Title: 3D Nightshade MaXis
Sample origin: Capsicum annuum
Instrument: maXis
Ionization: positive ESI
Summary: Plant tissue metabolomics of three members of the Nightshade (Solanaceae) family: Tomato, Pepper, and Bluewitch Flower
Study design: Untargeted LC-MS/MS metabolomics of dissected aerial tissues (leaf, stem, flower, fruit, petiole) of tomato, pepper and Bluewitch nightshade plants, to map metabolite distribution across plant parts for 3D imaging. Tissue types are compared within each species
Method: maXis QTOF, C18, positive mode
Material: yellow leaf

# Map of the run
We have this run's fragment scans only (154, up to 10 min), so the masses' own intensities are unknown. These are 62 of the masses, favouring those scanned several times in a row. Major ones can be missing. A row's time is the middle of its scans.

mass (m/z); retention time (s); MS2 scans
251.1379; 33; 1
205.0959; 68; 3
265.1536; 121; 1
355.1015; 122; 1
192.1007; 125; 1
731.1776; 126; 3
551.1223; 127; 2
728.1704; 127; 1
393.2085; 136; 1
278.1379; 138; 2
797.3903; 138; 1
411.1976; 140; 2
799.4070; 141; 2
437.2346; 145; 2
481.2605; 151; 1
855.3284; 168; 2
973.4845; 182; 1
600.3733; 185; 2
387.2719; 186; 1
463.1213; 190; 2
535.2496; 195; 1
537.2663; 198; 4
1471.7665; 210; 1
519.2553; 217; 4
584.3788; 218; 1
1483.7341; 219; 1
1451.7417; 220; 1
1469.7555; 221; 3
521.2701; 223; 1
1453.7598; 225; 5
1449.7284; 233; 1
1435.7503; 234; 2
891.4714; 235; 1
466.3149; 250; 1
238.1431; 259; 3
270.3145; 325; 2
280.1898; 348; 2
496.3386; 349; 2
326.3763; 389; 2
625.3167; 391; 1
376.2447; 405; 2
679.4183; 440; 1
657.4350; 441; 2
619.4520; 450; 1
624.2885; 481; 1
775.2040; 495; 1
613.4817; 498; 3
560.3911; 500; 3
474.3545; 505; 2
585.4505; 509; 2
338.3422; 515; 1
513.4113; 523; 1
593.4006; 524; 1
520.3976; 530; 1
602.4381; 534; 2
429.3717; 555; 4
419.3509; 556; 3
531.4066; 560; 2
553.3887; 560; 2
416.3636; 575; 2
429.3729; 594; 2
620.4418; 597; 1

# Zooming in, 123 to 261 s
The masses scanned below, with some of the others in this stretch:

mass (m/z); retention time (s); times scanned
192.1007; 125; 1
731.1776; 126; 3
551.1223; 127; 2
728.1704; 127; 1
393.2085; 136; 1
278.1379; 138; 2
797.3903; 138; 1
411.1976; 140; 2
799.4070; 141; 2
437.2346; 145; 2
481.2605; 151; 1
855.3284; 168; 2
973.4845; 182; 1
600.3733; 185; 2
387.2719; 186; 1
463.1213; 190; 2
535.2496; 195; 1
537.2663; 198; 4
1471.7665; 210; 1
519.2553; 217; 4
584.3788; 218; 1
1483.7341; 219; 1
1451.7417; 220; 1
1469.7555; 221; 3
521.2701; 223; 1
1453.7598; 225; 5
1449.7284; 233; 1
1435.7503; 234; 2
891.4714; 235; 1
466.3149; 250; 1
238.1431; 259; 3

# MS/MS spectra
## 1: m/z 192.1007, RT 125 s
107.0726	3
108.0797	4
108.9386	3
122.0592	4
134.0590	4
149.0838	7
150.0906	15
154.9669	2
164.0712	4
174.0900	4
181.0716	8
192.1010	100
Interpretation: Fragments: 174.0900 C11H12NO+, 164.0712 C9H10NO2+, 150.0906 C9H12NO+, 134.0590 C8H8NO+, 122.0592 C7H8NO+, 108.0797 C7H10N+. The ion is C11H14NO2+. Likely class: Pyridines and derivatives.

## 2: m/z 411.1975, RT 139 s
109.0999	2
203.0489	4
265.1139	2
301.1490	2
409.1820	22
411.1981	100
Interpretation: Tentative composition C19H32NaO8+. This scan alone may not settle the call.

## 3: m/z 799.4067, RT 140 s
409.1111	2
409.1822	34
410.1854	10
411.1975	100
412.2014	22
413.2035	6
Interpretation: Tentative composition C38H64NaO16+.

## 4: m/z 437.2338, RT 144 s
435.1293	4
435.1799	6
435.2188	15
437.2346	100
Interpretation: Tentative composition C28H29N4O+.

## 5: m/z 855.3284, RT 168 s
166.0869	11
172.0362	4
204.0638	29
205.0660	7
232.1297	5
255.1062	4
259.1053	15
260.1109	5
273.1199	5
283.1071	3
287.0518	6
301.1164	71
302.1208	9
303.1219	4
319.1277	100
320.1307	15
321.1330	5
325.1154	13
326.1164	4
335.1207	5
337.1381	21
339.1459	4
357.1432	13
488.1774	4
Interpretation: Fragments: 337.1381 C16H21N2O6+, 319.1277 C16H19N2O5+. C41H51N4O16+; most likely C41H50N4O16 as [M+H]+. No structure assigned.

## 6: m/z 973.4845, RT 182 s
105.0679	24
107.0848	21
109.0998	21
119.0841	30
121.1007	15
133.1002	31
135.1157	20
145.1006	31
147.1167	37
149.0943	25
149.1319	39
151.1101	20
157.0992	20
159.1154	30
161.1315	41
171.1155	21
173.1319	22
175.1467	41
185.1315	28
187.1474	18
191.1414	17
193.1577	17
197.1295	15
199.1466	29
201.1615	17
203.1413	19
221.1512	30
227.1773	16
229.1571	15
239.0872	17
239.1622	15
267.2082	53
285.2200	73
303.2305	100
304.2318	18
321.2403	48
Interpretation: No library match. Formula: undetermined. Small ions: 147.1167 C11H15+.

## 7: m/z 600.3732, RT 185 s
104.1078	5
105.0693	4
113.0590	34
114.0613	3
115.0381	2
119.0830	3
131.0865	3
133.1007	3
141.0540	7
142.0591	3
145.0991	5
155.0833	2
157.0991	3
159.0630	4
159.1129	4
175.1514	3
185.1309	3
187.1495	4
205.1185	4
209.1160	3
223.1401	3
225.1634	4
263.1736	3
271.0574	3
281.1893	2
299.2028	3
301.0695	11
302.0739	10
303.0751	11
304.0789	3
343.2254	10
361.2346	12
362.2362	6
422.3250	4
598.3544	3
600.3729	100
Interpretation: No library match. Formula: undetermined. Small ions: 131.0865 C10H11+, 104.1078 C5H14NO+.

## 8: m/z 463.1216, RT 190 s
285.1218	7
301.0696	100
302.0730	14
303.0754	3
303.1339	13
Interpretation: The ion is C22H23O11+.

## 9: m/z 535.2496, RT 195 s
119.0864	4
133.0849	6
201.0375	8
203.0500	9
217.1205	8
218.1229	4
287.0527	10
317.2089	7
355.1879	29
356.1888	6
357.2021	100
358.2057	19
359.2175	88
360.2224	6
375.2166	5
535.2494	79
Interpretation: Assigned ions: 359.2175 C20H32NaO4+, 357.2021 C20H30NaO4+, 355.1879 C20H28NaO4+, 201.0375 C6H10NaO6+. C26H40NaO10+; most likely C26H40O10 as [M+Na]+. No structure assigned.

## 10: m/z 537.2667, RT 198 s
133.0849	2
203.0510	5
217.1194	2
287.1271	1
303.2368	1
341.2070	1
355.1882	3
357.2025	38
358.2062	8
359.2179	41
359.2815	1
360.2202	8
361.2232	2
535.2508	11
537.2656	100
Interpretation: Fragments: 359.2179 C20H32NaO4+, 357.2025 C20H30NaO4+, 355.1882 C20H28NaO4+, 217.1194 C12H18NaO2+, 203.0510 C6H12NaO6+, 133.0849 C6H13O3+. C26H42NaO10+; most likely C26H42O10 as [M+Na]+. No structure assigned.

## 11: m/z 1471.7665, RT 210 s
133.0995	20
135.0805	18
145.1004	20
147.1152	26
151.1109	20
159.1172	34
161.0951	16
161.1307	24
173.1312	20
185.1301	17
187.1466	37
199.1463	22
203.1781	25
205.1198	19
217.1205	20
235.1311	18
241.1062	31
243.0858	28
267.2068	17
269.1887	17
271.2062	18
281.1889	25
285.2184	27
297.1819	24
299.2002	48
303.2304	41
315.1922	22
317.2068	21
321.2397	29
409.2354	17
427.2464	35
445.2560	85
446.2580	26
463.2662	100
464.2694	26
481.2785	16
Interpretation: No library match. Formula: undetermined. Small ions: 159.1172 C12H15+.

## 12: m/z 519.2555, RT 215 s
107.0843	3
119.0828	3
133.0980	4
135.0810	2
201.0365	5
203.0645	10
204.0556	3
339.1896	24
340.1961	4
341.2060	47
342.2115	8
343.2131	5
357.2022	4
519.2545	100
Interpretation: Assigned product ions: 341.2060 C20H30NaO3+, 201.0365 C6H10NaO6+. C26H40NaO9+; most likely C26H40O9 as [M+Na]+. No structure assigned.

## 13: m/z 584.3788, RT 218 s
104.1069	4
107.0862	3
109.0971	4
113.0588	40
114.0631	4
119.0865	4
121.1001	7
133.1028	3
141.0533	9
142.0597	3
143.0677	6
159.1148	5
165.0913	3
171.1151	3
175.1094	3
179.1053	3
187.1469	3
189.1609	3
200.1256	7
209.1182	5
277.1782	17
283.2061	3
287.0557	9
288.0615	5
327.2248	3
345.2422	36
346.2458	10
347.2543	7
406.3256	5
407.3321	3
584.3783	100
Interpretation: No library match. Formula: undetermined. Small ions: 142.0597 C5H8N3O2+, 119.0865 C9H11+, 107.0862 C8H11+, 104.1069 C5H14NO+.

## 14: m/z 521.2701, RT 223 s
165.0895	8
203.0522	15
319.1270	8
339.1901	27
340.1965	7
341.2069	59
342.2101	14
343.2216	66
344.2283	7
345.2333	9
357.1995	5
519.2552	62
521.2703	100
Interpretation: Tentative composition C26H42NaO9+.

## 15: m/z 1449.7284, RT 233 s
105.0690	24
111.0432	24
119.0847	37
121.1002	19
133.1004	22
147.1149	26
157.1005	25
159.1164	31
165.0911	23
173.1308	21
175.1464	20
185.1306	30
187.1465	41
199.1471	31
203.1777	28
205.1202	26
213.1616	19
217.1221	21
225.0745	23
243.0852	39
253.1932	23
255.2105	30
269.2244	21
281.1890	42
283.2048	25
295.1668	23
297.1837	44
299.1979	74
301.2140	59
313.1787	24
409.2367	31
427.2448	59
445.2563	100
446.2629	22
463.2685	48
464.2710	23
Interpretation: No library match. Formula: undetermined. Small ions: 159.1164 C12H15+.

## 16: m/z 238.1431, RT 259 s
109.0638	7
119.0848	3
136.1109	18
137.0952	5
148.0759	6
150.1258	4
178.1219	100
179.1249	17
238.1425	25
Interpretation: Assigned product ions: 178.1219 C11H16NO+, 136.1109 C9H14N+. C13H20NO3+; most likely C13H19NO3 as [M+H]+. No structure assigned.

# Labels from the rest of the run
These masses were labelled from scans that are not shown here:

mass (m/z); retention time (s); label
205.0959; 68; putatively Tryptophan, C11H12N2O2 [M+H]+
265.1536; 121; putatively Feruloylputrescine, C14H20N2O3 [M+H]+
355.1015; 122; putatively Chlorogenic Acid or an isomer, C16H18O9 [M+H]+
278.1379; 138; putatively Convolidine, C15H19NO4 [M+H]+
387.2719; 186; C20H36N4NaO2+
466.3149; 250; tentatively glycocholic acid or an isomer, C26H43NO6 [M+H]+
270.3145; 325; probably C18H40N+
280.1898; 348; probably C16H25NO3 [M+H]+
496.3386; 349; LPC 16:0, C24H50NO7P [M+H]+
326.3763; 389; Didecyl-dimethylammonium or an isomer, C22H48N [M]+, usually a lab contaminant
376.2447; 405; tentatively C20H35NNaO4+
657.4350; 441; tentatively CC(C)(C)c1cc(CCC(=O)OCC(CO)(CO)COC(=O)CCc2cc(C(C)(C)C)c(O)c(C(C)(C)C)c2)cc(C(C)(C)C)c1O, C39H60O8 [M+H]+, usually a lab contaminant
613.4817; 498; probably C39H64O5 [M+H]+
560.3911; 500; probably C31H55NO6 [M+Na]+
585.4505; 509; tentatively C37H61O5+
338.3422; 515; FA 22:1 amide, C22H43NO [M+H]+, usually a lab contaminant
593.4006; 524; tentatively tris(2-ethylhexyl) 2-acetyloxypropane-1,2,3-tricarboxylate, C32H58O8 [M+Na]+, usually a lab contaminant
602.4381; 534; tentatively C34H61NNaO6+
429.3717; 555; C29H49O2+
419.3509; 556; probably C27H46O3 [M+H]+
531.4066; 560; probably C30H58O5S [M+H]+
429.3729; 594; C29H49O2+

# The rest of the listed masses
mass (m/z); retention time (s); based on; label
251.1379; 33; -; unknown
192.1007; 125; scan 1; C11H14NO2+
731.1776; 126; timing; probably [2M+Na]+ of the molecule that gives 355.1015 (putatively Chlorogenic Acid or an isomer)
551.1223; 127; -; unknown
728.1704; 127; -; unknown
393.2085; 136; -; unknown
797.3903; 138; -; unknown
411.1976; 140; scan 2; tentatively C19H32NaO8+
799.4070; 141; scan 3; tentatively C38H64NaO16+
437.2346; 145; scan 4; tentatively C28H29N4O+
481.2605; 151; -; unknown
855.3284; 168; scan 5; probably C41H50N4O16 [M+H]+
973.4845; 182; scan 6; unknown
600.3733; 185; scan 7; unknown
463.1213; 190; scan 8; C22H23O11+
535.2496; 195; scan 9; probably C26H40O10 [M+Na]+
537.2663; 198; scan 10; probably C26H42O10 [M+Na]+
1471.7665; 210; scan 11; unknown
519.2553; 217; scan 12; probably C26H40O9 [M+Na]+
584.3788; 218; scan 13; unknown
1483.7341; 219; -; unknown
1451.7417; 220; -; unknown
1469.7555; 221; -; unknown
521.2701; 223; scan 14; tentatively C26H42NaO9+
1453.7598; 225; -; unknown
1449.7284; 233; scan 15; unknown
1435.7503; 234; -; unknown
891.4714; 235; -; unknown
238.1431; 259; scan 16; probably C13H19NO3 [M+H]+
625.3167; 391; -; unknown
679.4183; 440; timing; probably [M+Na]+ of the molecule that gives 657.4350 (C39H60O8), usually a lab contaminant
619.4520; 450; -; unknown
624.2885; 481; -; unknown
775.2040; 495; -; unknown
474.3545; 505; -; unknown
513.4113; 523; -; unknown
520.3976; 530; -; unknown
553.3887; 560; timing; probably [M+Na]+ of the molecule that gives 531.4066 (C30H58O5S)
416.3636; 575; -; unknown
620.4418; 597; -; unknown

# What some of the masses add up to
- At 122 s, 2 masses probably come from one molecule, putatively Chlorogenic Acid or an isomer (C16H18O9): 355.1015 [M+H]+ and 731.1776 [2M+Na]+.
- At 441 s, 2 masses probably come from one molecule, tentatively CC(C)(C)c1cc(CCC(=O)OCC(CO)(CO)COC(=O)CCc2cc(C(C)(C)C)c(O)c(C(C)(C)C)c2)cc(C(C)(C)C)c1O (C39H60O8), usually a lab contaminant: 657.4350 [M+H]+ and 679.4183 [M+Na]+.
- At 560 s, 2 masses probably come from one molecule, C30H58O5S: 531.4066 [M+H]+ and 553.3887 [M+Na]+.